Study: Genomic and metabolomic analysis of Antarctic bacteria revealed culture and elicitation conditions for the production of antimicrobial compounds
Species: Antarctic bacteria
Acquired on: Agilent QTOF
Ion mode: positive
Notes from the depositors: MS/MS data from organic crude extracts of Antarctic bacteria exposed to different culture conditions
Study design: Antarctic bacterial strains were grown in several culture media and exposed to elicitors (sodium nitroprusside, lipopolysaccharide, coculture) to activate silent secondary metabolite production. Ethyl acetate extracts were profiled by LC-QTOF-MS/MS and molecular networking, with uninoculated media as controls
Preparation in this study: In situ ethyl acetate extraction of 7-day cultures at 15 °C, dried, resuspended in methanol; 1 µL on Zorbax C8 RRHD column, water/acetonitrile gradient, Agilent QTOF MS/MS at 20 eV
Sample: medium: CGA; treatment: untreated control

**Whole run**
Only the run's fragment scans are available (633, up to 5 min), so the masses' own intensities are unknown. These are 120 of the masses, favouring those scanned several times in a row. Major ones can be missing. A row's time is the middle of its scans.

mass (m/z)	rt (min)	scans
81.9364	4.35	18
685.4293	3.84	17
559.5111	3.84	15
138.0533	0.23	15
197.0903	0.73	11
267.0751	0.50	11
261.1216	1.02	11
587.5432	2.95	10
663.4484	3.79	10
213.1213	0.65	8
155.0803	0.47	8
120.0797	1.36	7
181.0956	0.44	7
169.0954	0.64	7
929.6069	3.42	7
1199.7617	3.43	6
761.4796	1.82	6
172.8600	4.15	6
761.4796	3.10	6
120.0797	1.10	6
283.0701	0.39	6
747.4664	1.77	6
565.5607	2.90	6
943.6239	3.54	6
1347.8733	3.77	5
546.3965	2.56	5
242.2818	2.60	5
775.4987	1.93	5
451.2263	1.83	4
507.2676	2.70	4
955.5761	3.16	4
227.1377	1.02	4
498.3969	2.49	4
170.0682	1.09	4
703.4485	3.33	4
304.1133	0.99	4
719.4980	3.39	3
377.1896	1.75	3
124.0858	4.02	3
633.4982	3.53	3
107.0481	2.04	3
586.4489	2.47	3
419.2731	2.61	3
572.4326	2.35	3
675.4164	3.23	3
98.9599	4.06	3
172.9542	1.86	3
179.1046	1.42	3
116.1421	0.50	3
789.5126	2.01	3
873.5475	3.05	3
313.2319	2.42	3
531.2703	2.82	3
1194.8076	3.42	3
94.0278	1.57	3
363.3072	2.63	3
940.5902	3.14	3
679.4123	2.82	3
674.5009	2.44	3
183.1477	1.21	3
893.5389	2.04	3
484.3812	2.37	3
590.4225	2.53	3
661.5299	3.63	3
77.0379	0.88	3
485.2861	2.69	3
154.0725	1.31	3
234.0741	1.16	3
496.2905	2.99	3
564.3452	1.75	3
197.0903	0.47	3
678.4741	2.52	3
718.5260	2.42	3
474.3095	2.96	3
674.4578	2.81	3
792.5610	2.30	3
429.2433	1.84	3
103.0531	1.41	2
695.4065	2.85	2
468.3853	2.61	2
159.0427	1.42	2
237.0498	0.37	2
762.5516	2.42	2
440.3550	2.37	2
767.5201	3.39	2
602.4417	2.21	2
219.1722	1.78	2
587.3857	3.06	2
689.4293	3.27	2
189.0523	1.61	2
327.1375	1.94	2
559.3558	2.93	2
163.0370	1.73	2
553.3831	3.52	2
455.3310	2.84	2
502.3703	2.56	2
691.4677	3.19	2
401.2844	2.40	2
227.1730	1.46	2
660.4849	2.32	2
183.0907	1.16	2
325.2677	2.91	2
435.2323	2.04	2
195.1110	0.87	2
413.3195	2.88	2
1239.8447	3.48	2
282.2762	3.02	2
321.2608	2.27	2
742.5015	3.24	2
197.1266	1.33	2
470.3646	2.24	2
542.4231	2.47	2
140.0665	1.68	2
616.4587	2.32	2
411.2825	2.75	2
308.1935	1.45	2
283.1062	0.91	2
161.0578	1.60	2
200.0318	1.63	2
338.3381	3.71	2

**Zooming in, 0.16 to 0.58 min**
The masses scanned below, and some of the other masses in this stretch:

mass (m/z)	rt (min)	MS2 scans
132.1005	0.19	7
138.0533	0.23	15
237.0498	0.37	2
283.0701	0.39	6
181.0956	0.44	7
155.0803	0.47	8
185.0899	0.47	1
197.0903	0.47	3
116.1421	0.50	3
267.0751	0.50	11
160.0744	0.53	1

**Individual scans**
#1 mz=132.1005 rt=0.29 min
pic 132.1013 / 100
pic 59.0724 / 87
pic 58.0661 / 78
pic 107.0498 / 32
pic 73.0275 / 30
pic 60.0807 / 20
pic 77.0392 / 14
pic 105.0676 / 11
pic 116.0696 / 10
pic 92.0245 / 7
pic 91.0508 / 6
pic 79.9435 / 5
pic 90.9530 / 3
C6H14NO2+; most likely C6H13NO2 as [M+H]+. No structure assigned. Estimated probability 0.89.
Peaks:
58.0661 = C3H8N+ (loss of C3H6O2)
60.0807 = C3H10N+ (loss of C3H4O2)
73.0275 = C3H5O2+ (loss of C3H9N)
116.0696 = C5H10NO2+ (loss of CH4)
132.1013 = C6H14NO2+ (precursor)
Possible structures for C6H13NO2 [M+H]+ (probability):
Beta-alanine betaine, C[N+](C)(C)CCC(=O)[O-] 0.55
none of these 0.45

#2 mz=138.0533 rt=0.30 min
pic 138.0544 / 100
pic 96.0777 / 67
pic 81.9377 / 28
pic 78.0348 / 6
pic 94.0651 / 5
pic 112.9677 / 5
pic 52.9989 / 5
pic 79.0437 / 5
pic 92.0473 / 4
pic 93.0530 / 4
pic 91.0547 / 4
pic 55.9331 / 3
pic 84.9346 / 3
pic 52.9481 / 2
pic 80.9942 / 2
Composition C7H8NO2+; not identified further. This scan alone may not settle the call.

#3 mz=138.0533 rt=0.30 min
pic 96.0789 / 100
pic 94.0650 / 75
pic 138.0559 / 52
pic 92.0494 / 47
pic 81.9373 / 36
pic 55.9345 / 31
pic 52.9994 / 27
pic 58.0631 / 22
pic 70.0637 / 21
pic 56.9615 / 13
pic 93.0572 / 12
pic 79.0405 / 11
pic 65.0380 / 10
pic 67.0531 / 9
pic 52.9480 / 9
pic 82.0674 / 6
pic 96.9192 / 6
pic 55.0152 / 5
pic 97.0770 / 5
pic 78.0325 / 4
Composition C7H8NO2+; not identified further. Some main peaks are unassigned, so the spectrum may be mixed.

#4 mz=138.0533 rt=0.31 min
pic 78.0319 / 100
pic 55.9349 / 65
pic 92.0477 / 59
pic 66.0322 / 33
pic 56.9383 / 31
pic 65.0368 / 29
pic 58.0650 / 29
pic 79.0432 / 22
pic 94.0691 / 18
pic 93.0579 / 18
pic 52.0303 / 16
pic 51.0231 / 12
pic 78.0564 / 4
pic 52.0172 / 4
Composition C7H8NO2+; not identified further. Some main peaks are unassigned, so the spectrum may be mixed.

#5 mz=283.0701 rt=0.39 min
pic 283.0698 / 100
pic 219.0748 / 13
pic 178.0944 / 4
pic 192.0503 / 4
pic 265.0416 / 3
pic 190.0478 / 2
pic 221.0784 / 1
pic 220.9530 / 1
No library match. No formula scored well.

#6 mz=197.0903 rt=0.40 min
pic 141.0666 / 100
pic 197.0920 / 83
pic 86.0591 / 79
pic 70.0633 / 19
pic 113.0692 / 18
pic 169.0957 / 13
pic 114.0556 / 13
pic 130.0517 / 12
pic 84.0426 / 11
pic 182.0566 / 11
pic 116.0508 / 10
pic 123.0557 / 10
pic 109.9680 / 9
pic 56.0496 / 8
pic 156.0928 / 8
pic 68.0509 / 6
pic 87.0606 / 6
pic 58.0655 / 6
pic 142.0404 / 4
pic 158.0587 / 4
Composition C9H13N2O3+; not identified further. This scan alone may not settle the call. Estimated probability 0.92.
Peaks:
56.0496 = C3H6N+
58.0655 = C3H8N+
68.0509 = C4H6N+
70.0633 = C4H8N+
84.0426 = C4H6NO+
86.0591 = C4H8NO+
113.0692 = C5H9N2O+ (loss of C4H4O2)
114.0556 = C5H8NO2+ (loss of C4H5NO)
123.0557 = C6H7N2O+ (loss of C3H6O2)
141.0666 = C6H9N2O2+ (loss of C3H4O)
169.0957 = C8H13N2O2+ (loss of CO)
197.0920 = C9H13N2O3+ (precursor)
Possible structures (probability):
CC=C1NC(=O)C2CC(O)CN2C1=O as [M+H]+ (in silico) 0.09
O=C1NC(CCO)C(=O)N2CC(O)CC12 as [M+H-H2O]+ 0.04
none of these 0.87

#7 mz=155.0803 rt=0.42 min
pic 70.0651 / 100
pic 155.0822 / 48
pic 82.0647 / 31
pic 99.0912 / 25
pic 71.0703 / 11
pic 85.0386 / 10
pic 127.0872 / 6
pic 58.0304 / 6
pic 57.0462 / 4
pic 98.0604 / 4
Likely Cyclo-prolylglycine, O=C1NCC(=O)N2CCCC12 or a close isomer (C7H10N2O2, [M+H]+). Estimated probability 0.88. Class: Carboxylic acids and derivatives.
Peaks:
70.0651 = C4H8N+ (loss of C3H3NO2)
82.0647 = C5H8N+ (loss of C2H3NO2)
85.0386 = C3H5N2O+ (loss of C4H6O)
99.0912 = C5H11N2+ (loss of C2O2)
127.0872 = C6H11N2O+ (loss of CO)
155.0822 = C7H11N2O2+ (precursor)

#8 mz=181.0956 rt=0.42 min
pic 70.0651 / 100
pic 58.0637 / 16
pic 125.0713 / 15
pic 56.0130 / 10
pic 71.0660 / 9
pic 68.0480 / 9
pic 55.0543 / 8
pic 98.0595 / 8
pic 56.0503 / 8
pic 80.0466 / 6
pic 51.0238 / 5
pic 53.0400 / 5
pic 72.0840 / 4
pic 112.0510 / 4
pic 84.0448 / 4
Tentative composition C9H13N2O2+. Estimated probability 0.66.
Peaks:
51.0238 = C4H3+
53.0400 = C4H5+
55.0543 = C4H7+
56.0130 = C2H2NO+
56.0503 = C3H6N+
58.0637 = C3H8N+
68.0480 = C4H6N+
70.0651 = C4H8N+
98.0595 = C5H8NO+ (loss of C4H5NO)
125.0713 = C6H9N2O+ (loss of C3H4O)

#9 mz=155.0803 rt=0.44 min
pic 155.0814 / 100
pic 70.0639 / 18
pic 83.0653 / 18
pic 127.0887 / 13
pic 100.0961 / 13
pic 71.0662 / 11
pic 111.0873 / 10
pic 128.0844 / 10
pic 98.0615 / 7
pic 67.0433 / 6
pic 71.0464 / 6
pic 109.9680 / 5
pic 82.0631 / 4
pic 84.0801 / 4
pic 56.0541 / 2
C7H11N2O2+; most likely C7H10N2O2 as [M+H]+. No structure assigned.

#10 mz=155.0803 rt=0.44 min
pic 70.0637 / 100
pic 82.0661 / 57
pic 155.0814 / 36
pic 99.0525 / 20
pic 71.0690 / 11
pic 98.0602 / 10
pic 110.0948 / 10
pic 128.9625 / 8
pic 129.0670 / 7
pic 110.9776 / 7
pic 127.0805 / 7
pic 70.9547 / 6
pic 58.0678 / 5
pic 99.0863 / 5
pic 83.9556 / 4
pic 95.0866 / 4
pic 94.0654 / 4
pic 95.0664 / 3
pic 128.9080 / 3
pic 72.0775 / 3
C7H11N2O2+; most likely C7H10N2O2 as [M+H]+. No structure assigned. Estimated probability 0.89. Class: Carboxylic acids and derivatives.
Peaks:
70.0637 = C4H8N+ (loss of C3H3NO2)
82.0661 = C5H8N+ (loss of C2H3NO2)
98.0602 = C5H8NO+ (loss of C2H3NO)
129.0670 = C5H9N2O2+ (loss of C2H2)
155.0814 = C7H11N2O2+ (precursor)
Possible structures for C7H10N2O2 [M+H]+ (probability):
Cyclo-prolylglycine, O=C1NCC(=O)N2CCCC12 0.43
3-propan-2-ylidenepiperazine-2,5-dione, CC(C)=C1NC(=O)CNC1=O 0.05
none of these 0.52

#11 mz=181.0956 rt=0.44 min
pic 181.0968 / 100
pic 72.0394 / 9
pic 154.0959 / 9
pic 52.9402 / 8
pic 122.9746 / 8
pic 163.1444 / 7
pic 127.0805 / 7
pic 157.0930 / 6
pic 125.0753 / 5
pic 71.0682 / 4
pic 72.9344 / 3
Composition C9H13N2O2+; not identified further. This scan alone may not settle the call.

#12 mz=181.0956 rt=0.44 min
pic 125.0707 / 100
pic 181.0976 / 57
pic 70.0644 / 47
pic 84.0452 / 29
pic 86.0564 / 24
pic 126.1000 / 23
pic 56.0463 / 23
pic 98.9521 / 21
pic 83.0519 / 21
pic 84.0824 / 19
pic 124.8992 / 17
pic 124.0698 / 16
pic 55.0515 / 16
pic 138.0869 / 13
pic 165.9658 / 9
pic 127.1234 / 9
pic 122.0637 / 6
Composition C9H13N2O2+; not identified further. This scan alone may not settle the call.

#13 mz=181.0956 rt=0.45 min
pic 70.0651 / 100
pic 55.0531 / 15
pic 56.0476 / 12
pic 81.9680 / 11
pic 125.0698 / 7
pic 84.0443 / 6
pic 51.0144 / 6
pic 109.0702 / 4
Tentative composition C9H13N2O2+. Estimated probability 0.66.
Peaks:
55.0531 = C4H7+
70.0651 = C4H8N+
84.0443 = C4H6NO+ (loss of C5H7NO)
125.0698 = C6H9N2O+ (loss of C3H4O)

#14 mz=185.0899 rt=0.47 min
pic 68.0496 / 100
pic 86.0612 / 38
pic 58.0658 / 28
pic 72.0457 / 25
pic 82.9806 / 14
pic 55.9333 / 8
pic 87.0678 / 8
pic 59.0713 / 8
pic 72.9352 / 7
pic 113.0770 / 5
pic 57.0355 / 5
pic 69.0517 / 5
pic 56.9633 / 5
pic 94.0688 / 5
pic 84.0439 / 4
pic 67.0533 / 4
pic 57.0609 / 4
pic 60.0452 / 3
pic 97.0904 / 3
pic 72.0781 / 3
C8H13N2O3+; most likely C8H12N2O3 as [M+H]+. No structure assigned. Estimated probability 0.92.
Peaks:
58.0658 = C3H8N+
67.0533 = C5H7+
68.0496 = C4H6N+
72.0457 = C3H6NO+
84.0439 = C4H6NO+
86.0612 = C4H8NO+ (loss of C4H5NO2)
Possible structures for C8H12N2O3 [M+H]+ (probability):
S,R,R-cyclo(Ala, OHPro), CC1N=C(O)C2CC(O)CN2C1=O 0.21
none of these 0.79

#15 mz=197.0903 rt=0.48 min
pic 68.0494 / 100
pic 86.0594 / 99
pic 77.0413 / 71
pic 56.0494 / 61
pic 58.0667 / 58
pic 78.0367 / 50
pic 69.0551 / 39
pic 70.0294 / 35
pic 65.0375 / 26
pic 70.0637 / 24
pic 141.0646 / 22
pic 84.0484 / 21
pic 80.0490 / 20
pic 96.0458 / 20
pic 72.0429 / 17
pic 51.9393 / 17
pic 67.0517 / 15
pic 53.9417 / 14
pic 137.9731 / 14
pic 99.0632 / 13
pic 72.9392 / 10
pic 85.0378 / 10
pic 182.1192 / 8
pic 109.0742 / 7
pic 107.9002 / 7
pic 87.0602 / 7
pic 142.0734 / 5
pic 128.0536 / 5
Tentative composition C9H13N2O3+. Estimated probability 0.60.
Peaks:
56.0494 = C3H6N+
65.0375 = C5H5+
68.0494 = C4H6N+
70.0294 = C3H4NO+
70.0637 = C4H8N+
72.0429 = C3H6NO+
80.0490 = C5H6N+
85.0378 = C3H5N2O+
86.0594 = C4H8NO+
109.0742 = C6H9N2+ (loss of C3H4O3)
141.0646 = C6H9N2O2+ (loss of C3H4O)

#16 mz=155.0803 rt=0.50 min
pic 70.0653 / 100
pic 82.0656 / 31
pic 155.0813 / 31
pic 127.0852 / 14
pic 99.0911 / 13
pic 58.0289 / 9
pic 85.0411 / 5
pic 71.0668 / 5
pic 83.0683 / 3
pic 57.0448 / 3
Likely Cyclo-prolylglycine, O=C1NCC(=O)N2CCCC12 or a close isomer (C7H10N2O2, [M+H]+). Estimated probability 0.88. Class: Carboxylic acids and derivatives.
Peaks:
58.0289 = C2H4NO+ (loss of C5H7NO)
70.0653 = C4H8N+ (loss of C3H3NO2)
82.0656 = C5H8N+ (loss of C2H3NO2)
99.0911 = C5H11N2+ (loss of C2O2)
127.0852 = C6H11N2O+ (loss of CO)
155.0813 = C7H11N2O2+ (precursor)

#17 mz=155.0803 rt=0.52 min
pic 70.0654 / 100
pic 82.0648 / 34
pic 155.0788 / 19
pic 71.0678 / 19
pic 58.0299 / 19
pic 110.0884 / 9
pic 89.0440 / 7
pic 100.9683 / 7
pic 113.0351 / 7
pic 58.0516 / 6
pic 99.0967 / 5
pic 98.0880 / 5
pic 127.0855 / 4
[M+H]+ of C7H10N2O2; a weak lead is Cyclo-prolylglycine, O=C1NCC(=O)N2CCCC12 or something close to it. Estimated probability 0.67.
Peaks:
58.0299 = C2H4NO+ (loss of C5H7NO)
70.0654 = C4H8N+ (loss of C3H3NO2)
82.0648 = C5H8N+ (loss of C2H3NO2)
113.0351 = C4H5N2O2+ (loss of C3H6)
127.0855 = C6H11N2O+ (loss of CO)

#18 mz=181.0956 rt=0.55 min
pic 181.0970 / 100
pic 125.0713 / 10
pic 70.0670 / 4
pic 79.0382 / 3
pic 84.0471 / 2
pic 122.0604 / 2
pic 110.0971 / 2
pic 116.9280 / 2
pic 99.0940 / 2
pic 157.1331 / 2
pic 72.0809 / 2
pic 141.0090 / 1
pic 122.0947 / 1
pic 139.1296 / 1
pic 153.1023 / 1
Composition C9H13N2O2+; not identified further. This scan alone may not settle the call. Estimated probability 0.98.
Peaks:
72.0809 = C4H10N+
110.0971 = C7H12N+ (loss of C2HNO2)
122.0604 = C7H8NO+ (loss of C2H5NO)
122.0947 = C8H12N+ (loss of CHNO2)
125.0713 = C6H9N2O+ (loss of C3H4O)
153.1023 = C8H13N2O+ (loss of CO)
181.0970 = C9H13N2O2+ (precursor)

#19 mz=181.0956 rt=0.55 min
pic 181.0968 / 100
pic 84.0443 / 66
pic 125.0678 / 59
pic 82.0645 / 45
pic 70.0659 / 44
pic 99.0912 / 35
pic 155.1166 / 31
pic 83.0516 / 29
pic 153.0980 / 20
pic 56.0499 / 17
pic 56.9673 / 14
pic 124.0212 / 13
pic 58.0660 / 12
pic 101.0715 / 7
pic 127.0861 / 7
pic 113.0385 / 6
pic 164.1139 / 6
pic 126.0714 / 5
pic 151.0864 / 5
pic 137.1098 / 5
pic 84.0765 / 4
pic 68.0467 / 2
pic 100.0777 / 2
Composition C9H13N2O2+; not identified further. This scan alone may not settle the call. Estimated probability 0.95.
Peaks:
56.0499 = C3H6N+
58.0660 = C3H8N+
70.0659 = C4H8N+
82.0645 = C5H8N+ (loss of C4H5NO2)
84.0443 = C4H6NO+ (loss of C5H7NO)
99.0912 = C5H11N2+ (loss of C4H2O2)
101.0715 = C4H9N2O+ (loss of C5H4O)
127.0861 = C6H11N2O+ (loss of C3H2O)
151.0864 = C8H11N2O+ (loss of CH2O)
181.0968 = C9H13N2O2+ (precursor)

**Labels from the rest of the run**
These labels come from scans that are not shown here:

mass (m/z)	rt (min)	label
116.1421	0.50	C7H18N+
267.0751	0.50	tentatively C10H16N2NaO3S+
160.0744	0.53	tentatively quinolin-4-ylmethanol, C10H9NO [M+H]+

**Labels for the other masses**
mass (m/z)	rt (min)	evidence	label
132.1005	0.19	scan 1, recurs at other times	probably C6H13NO2 [M+H]+ (perhaps background, or a peak's tail)
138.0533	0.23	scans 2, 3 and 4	probably C7H8NO2+
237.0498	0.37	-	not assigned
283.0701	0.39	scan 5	not assigned
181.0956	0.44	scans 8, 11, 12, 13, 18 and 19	tentatively C9H13N2O2+
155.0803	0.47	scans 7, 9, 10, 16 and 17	likely Cyclo-prolylglycine or an isomer, C7H10N2O2 [M+H]+
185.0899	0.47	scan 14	probably C8H12N2O3 [M+H]+
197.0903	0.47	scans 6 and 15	probably C9H13N2O3+